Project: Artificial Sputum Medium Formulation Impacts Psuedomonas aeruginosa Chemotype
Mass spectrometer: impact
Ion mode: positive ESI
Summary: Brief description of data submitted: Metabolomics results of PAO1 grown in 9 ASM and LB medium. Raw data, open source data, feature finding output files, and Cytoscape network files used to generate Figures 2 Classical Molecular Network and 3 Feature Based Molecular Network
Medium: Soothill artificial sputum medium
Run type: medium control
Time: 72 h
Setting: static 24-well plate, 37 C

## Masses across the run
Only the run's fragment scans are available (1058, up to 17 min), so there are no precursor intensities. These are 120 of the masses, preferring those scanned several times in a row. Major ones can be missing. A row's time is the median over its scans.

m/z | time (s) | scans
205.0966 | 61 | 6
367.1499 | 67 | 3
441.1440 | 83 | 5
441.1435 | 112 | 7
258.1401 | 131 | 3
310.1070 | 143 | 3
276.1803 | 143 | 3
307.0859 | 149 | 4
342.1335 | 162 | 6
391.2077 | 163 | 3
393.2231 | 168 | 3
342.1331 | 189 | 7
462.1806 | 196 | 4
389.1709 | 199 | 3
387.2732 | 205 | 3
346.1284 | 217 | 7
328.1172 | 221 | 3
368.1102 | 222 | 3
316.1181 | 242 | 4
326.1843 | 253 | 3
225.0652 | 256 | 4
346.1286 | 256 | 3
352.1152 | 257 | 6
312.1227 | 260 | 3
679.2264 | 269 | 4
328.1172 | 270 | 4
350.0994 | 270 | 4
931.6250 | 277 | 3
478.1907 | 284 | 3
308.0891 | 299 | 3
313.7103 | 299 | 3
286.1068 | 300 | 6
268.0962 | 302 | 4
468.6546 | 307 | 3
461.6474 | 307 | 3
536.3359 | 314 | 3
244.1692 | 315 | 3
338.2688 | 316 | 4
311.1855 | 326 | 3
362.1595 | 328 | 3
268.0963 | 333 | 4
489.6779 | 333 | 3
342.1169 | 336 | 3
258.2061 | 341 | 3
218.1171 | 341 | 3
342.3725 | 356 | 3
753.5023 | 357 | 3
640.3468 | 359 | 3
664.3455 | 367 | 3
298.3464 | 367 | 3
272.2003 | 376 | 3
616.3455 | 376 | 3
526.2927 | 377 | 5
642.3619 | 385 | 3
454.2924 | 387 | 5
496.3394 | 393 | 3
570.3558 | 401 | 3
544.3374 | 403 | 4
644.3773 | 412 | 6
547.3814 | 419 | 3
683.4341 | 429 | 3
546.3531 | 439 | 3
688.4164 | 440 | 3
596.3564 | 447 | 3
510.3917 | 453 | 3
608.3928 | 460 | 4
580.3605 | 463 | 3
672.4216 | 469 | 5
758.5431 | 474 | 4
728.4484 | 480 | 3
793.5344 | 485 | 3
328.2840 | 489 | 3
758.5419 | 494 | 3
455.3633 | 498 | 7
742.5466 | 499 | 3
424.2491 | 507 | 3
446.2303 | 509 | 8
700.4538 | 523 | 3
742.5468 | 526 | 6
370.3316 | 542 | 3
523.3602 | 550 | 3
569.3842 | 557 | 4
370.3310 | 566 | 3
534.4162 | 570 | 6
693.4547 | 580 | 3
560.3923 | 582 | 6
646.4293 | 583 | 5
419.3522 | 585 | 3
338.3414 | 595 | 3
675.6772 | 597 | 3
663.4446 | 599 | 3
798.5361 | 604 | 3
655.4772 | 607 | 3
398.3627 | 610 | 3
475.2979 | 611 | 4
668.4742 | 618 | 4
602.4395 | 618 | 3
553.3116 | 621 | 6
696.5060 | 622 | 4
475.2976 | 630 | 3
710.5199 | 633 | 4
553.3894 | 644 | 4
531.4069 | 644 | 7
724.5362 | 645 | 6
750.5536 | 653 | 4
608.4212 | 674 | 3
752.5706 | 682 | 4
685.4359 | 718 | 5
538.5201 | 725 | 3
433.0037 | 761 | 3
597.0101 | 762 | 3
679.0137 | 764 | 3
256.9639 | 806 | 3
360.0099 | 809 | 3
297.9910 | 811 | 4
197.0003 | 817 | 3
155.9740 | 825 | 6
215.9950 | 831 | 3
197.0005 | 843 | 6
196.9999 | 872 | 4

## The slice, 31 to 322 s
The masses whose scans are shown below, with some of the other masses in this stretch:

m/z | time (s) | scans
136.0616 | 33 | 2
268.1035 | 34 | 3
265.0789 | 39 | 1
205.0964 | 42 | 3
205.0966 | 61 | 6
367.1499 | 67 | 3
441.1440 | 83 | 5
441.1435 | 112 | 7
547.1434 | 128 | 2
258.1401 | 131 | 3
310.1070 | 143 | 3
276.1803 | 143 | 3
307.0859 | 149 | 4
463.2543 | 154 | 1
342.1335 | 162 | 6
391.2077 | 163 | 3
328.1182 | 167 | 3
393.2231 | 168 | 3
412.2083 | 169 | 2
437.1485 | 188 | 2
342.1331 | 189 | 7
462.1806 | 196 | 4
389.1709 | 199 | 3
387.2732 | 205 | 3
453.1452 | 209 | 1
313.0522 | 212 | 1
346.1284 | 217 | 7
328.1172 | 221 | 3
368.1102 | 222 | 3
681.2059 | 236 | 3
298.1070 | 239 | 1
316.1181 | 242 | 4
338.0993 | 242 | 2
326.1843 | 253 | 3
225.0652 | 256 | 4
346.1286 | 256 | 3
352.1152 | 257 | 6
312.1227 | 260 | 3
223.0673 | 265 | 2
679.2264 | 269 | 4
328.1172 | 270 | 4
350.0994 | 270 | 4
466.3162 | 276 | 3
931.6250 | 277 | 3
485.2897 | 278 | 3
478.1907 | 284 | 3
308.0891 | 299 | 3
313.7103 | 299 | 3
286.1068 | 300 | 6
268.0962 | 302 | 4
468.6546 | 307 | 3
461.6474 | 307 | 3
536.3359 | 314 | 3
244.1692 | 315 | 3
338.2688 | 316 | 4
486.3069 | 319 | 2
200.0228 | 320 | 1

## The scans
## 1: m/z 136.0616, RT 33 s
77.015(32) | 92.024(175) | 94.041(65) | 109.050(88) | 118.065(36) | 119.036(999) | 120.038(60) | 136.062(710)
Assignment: [M+H]+ of Adenine (C5H5N5); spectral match. Nc1ncnc2[nH]cnc12.
Peak formulas, by exact mass: 136.062: C5H6N5+ (precursor) | 119.036: C5H3N4+ | 109.050: C4H5N4+ | 94.041: C4H4N3+ | 92.024: C4H2N3+

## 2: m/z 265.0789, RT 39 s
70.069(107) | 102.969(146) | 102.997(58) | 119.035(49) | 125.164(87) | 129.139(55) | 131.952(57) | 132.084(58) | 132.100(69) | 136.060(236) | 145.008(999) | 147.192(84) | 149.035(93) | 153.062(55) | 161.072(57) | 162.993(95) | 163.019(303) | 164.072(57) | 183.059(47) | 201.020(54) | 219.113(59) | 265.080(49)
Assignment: Ion formula C10H14N2NaO5+; adduct and structure open. Another ion of the same compound would help confirm this. Some main peaks are unassigned, so the spectrum may be mixed.

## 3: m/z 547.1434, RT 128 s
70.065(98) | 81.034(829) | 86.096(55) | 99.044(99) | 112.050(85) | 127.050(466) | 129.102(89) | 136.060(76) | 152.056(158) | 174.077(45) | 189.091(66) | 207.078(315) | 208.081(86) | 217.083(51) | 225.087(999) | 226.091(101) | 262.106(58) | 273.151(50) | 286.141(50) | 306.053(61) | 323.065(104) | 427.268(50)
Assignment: C20H28N4O12P+; most likely C20H27N4O12P as [M+H]+. No structure assigned.
Ranked candidates for C20H27N4O12P [M+H]+: Cc1cn(C2CC(O)C(COP(=O)(O)OC3CC(n4cc(C)c(=O)[nH]c4=O)OC3CO)O2)c(=O)[nH]c1=O 45% | Cc1cn(C2CC(OP(=O)(O)OC3CC(n4cc(C)c(=O)[nH]c4=O)OC3CO)C(CO)O2)c(=O)[nH]c1=O 27% | Cc1cn(C2CC(OP(=O)(O)OCC3(CO)Cc4c(C)c(=O)[nH]c(=O)n4CO3)C(CO)O2)c(=O)[nH]c1=O 3% | other 25%
Peak formulas, by exact mass: 306.053: C14H13NO5P+ | 225.087: C10H13N2O4+ | 207.078: C8H16O4P+ | 189.091: C12H13O2+ | 174.077: C7H12NO4+ | 152.056: C4H10NO5+ | 136.060: C4H10NO4+ | 129.102: C6H13N2O+ | 127.050: C5H7N2O2+ | 112.050: C4H6N3O+ | 99.044: C5H7O2+ | 86.096: C5H12N+ | 81.034: C5H5O+ | 70.065: C4H8N+

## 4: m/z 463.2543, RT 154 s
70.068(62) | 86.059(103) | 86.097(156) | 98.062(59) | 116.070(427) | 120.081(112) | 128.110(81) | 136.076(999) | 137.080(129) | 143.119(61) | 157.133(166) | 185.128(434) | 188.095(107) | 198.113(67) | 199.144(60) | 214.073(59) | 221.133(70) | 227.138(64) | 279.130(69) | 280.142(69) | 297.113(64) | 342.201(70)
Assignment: Tentative composition C23H35N4O6+.
Peak formulas, by exact mass: 342.201: C16H28N3O5+ | 279.130: C9H19N4O6+ | 227.138: C11H19N2O3+ | 221.133: C17H17+ | 199.144: C10H19N2O2+ | 198.113: C10H16NO3+ | 188.095: C11H12N2O+• | 185.128: C9H17N2O2+ | 157.133: C8H17N2O+ | 136.076: C8H10NO+ | 120.081: C8H10N+ | 116.070: C5H10NO2+ | 86.097: C5H12N+

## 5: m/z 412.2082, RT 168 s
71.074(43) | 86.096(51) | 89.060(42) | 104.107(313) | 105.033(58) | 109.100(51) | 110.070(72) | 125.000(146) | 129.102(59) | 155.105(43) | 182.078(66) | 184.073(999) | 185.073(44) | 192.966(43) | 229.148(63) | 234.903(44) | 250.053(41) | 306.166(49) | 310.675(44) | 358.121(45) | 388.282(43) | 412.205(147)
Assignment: Tentative composition C17H35NO8P+.
Peak formulas, by exact mass: 125.000: C2H6O4P+ | 105.033: C7H5O+ | 104.107: C5H14NO+ | 89.060: C4H9O2+ | 86.096: C5H12N+

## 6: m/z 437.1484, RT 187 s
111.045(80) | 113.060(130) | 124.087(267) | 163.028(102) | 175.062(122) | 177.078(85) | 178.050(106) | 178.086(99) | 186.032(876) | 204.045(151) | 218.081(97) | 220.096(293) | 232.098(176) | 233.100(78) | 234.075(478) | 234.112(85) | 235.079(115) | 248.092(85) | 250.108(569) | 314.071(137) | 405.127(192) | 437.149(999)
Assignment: C19H25N4O6S+; most likely C19H24N4O6S as [M+H]+. No structure assigned.
Peak formulas, by exact mass: 437.149: C19H25N4O6S+ (precursor) | 314.071: C13H16NO6S+ | 250.108: C13H16NO4+ | 248.092: C13H14NO4+ | 234.112: C13H16NO3+ | 234.075: C12H12NO4+ | 232.098: C13H14NO3+ | 220.096: C10H12N4O2+• | 218.081: C12H12NO3+ | 186.032: C11H6O3+• | 178.086: C10H12NO2+ | 178.050: C9H8NO3+ | 175.062: C8H7N4O+ | 124.087: C6H10N3+ | 113.060: C6H9O2+ | 111.045: C6H7O2+

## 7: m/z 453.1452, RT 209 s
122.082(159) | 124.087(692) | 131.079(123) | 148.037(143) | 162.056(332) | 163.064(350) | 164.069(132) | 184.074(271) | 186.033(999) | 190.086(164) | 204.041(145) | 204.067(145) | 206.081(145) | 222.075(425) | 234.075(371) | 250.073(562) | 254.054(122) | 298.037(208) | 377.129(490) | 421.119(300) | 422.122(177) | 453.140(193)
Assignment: Neutral losses: CH4O to 421.119. Small ions: 122.082 C4H12NO3+.

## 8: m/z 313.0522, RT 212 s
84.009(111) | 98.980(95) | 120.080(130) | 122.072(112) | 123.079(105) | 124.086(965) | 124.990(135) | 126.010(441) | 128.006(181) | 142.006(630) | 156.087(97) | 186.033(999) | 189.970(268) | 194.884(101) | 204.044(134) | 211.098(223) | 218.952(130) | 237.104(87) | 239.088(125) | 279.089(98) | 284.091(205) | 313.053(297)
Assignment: C12H14ClN4O2S+; most likely C12H13ClN4O2S as [M+H]+. No structure assigned. Likely class: Benzene and substituted derivatives.
Peak formulas, by exact mass: 313.053: C12H14ClN4O2S+ (precursor) | 211.098: C12H11N4+ | 204.044: C11H9ClN2+• | 189.970: C4H3ClN4OS+• | 186.033: C6H8N3O2S+ | 126.010: C6H5ClN+ | 124.990: C5H2ClN2+ | 124.086: C6H10N3+ | 123.079: C6H9N3+• | 120.080: C8H10N+

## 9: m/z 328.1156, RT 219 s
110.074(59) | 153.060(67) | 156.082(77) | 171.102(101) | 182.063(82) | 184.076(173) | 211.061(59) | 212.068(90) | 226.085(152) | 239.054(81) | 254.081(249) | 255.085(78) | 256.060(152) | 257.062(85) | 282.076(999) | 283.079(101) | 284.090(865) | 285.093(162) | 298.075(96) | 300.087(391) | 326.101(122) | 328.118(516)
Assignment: Ion formula C18H18NO5+; adduct and structure open.
Peak formulas, by exact mass: 328.118: C18H18NO5+ (precursor) | 300.087: C16H14NO5+ | 282.076: C16H12NO4+ | 256.060: C14H10NO4+ | 254.081: C15H12NO3+ | 226.085: C14H12NO2+ | 211.061: C10H11O5+

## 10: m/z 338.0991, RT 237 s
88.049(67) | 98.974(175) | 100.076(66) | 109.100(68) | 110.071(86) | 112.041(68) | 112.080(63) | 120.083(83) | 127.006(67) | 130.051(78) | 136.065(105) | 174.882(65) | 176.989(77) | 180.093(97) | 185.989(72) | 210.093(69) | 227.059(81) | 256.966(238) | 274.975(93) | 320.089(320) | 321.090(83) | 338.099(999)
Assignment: Tentative composition C17H17NNaO5+. Another ion of the same compound would help confirm this.

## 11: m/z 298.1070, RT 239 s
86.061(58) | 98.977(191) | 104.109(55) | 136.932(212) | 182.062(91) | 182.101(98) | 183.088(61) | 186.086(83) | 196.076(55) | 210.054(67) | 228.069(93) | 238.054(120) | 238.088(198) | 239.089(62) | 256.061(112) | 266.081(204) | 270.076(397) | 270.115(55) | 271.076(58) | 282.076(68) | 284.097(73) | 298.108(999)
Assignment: C17H16NO4+; most likely C17H15NO4 as [M+H]+. No structure assigned.

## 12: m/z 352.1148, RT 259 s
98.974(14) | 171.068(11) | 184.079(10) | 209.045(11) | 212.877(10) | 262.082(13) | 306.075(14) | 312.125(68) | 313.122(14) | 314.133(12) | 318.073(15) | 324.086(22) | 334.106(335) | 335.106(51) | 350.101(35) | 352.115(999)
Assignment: Ion formula C18H19NNaO5+; adduct and structure open.
Peak formulas, by exact mass: 352.115: C18H19NNaO5+ (precursor) | 334.106: C18H17NNaO4+ | 324.086: C16H15NNaO5+ | 306.075: C16H13NNaO4+

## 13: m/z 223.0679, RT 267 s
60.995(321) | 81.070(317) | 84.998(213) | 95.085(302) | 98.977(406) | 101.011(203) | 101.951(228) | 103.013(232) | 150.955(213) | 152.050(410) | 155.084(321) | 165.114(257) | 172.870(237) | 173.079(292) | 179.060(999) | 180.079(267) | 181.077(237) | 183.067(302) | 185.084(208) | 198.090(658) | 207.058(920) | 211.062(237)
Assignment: Unknown.

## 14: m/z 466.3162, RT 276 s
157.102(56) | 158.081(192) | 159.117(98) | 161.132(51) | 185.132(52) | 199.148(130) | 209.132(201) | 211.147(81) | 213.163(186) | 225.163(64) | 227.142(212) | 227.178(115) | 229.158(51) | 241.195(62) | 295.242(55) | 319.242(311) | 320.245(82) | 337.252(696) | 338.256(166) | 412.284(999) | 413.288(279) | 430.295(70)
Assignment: Neutral formula C26H43NO6 ([M+H]+); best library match glycocholic acid, SMILES CC(CCC(=O)NCC(=O)O)C1CCC2C3C(O)CC4CC(O)CCC4(C)C3CC(O)C12C.
Peak formulas, by exact mass: 430.295: C26H40NO4+ | 412.284: C26H38NO3+ | 337.252: C24H33O+ | 319.242: C24H31+ | 241.195: C18H25+ | 227.178: C17H23+ | 227.142: C16H19O+ | 225.163: C17H21+ | 213.163: C16H21+ | 211.147: C16H19+ | 209.132: C16H17+ | 199.148: C15H19+ | 185.132: C14H17+ | 161.132: C12H17+ | 159.117: C12H15+ | 158.081: C7H12NO3+ | 157.102: C12H13+

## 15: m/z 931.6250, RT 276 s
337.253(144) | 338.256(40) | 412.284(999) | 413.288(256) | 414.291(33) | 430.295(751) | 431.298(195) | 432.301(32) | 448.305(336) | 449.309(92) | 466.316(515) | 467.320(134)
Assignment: Comes out with scan 14, and the two masses fit one molecule, C26H43NO6, as [M+H]+ there and [2M+H]+ here. The ion is then C52H87N2O12+.
Peak formulas, by exact mass: 466.316: C26H44NO6+ | 448.305: C26H42NO5+ | 430.295: C26H40NO4+ | 412.284: C26H38NO3+ | 337.253: C24H33O+

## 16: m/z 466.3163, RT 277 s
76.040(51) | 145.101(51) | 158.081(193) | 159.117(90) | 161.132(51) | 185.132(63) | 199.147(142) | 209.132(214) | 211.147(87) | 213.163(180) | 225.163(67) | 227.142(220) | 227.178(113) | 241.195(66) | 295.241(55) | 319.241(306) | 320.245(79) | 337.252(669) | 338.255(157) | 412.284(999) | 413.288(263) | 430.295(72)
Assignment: glycocholic acid, C26H43NO6, [M+H]+, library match (level 2). SMILES C1(O)CC2C(C(O)CC3CC(O)CCC32C)C2CCC(C(C)CCC(=O)NCC(=O)O)C12C.
Peak formulas, by exact mass: 430.295: C26H40NO4+ | 412.284: C26H38NO3+ | 337.252: C24H33O+ | 319.241: C24H31+ | 241.195: C18H25+ | 227.178: C17H23+ | 227.142: C16H19O+ | 225.163: C17H21+ | 213.163: C16H21+ | 209.132: C16H17+ | 199.147: C15H19+ | 185.132: C14H17+ | 161.132: C12H17+ | 159.117: C12H15+ | 158.081: C7H12NO3+ | 145.101: C11H13+ | 76.040: C2H6NO2+

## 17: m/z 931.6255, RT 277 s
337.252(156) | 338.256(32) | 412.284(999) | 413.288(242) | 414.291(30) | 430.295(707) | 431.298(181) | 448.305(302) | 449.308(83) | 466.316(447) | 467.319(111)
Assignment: Appears at about the same time as scan 14, and together they fit one molecule, C26H43NO6, as [M+H]+ there and [2M+H]+ here. The ion is then C52H87N2O12+.
Peak formulas, by exact mass: 466.316: C26H44NO6+ | 448.305: C26H42NO5+ | 430.295: C26H40NO4+ | 412.284: C26H38NO3+ | 337.252: C24H33O+

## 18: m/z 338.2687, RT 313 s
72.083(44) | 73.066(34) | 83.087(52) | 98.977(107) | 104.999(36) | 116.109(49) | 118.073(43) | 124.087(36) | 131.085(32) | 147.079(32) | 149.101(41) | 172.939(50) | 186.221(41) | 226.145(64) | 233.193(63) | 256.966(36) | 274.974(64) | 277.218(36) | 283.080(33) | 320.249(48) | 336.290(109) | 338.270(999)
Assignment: Tentative composition C20H36NO3+.

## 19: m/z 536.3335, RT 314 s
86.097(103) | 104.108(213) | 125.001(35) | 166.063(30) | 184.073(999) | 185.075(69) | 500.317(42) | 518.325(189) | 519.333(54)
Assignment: Tentatively the lipid LPC 18:2;O (C26H50NO8P, [M+H]+).
Peak formulas, by exact mass: 518.325: C26H49NO7P+ | 104.108: C5H14NO+ | 86.097: C5H12N+

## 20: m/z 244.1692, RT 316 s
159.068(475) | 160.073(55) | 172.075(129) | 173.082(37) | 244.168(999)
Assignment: [M+H]+ of C16H21NO: HHQ, CCCCCCCc1cc(=O)c2ccccc2[nH]1.
Ranked candidates for C16H21NO [M+H]+: HHQ, CCCCCCCc1cc(=O)c2ccccc2[nH]1 100% | other 0%
Peak formulas, by exact mass: 244.168: C16H22NO+ (precursor) | 172.075: C11H10NO+ | 159.068: C10H9NO+•

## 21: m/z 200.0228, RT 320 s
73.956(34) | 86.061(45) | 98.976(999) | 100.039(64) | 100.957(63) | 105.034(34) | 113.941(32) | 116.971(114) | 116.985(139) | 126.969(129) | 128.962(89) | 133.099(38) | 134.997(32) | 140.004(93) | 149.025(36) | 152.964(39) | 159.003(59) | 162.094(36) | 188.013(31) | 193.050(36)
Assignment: Likely inorganic or metal-containing ion.

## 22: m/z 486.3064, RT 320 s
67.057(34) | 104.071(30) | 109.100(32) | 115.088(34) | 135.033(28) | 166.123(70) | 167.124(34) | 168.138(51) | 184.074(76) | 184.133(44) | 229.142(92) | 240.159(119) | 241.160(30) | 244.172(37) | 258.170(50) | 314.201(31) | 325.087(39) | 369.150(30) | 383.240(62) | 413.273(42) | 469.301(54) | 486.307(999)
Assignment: Small ions: 166.123 C10H16NO+, 104.071 C4H10NO2+.

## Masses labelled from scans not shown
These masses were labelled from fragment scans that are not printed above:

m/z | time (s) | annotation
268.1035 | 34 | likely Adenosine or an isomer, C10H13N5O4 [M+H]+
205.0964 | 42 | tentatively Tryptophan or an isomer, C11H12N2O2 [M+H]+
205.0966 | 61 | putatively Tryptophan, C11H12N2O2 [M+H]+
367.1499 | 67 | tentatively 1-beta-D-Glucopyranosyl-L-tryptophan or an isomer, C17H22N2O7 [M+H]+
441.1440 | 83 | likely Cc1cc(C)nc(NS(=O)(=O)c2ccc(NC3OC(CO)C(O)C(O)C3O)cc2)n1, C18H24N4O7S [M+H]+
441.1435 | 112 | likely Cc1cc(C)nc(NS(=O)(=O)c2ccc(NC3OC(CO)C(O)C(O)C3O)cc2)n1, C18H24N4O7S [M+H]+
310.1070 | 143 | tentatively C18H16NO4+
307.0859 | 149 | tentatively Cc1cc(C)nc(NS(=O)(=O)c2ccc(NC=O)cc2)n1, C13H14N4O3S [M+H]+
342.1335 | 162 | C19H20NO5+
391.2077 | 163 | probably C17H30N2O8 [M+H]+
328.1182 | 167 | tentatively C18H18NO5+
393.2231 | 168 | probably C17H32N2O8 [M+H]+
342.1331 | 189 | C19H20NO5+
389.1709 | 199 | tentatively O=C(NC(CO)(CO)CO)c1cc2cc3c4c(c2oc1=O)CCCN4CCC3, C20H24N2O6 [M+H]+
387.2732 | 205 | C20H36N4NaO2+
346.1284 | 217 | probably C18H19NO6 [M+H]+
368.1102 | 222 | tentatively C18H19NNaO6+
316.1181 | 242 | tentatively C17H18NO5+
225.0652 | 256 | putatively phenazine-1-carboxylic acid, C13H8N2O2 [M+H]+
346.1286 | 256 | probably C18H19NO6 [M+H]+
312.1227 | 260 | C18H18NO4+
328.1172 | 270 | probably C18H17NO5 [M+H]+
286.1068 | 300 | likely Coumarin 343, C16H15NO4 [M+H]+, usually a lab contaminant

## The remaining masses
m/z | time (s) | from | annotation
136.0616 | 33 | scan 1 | putatively Adenine, C5H5N5 [M+H]+
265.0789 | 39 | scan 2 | probably C10H14N2NaO5+ (the spectrum may be mixed)
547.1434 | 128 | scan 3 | probably C20H27N4O12P [M+H]+
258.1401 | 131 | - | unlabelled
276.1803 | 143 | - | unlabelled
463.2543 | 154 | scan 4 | tentatively C23H35N4O6+
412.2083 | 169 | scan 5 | tentatively C17H35NO8P+
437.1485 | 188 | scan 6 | probably C19H24N4O6S [M+H]+
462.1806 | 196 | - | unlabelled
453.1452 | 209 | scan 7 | unlabelled
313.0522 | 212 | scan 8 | probably C12H13ClN4O2S [M+H]+
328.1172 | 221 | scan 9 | C18H18NO5+
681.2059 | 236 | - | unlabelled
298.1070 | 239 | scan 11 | probably C17H15NO4 [M+H]+
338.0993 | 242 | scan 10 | tentatively C17H17NNaO5+
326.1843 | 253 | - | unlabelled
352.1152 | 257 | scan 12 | C18H19NNaO5+
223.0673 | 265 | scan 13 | unlabelled
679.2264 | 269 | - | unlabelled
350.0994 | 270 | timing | probably [M+Na]+ of the molecule that gives 328.1172 (C18H17NO5)
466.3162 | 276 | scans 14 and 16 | putatively glycocholic acid, C26H43NO6 [M+H]+
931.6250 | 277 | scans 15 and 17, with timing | probably [2M+H]+ of the molecule that gives 466.3162 (putatively glycocholic acid)
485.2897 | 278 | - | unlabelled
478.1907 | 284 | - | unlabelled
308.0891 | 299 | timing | probably [M+Na]+ of the molecule that gives 286.1068 (likely Coumarin 343), usually a lab contaminant
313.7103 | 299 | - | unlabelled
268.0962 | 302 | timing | probably [M+H-H2O]+ of the molecule that gives 286.1068 (likely Coumarin 343), usually a lab contaminant
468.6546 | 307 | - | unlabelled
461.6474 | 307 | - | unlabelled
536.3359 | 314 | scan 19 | tentatively LPC 18:2;O, C26H50NO8P [M+H]+
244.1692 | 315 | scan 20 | HHQ, C16H21NO [M+H]+
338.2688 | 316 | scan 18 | tentatively C20H36NO3+
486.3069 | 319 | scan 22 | unlabelled
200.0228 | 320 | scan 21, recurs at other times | probably an inorganic or metal-containing ion (perhaps background, or a peak's tail)

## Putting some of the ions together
- At 270 s, 2 masses probably come from one molecule, C18H17NO5: 328.1172 [M+H]+ and 350.0994 [M+Na]+.
- At 276 s, 2 masses probably come from one molecule, putatively glycocholic acid (C26H43NO6): 466.3162 [M+H]+ and 931.6250 [2M+H]+.
- At 300 s, 3 masses probably come from one molecule, likely Coumarin 343 (C16H15NO4), usually a lab contaminant: 286.1068 [M+H]+, 308.0891 [M+Na]+ and 268.0962 [M+H-H2O]+.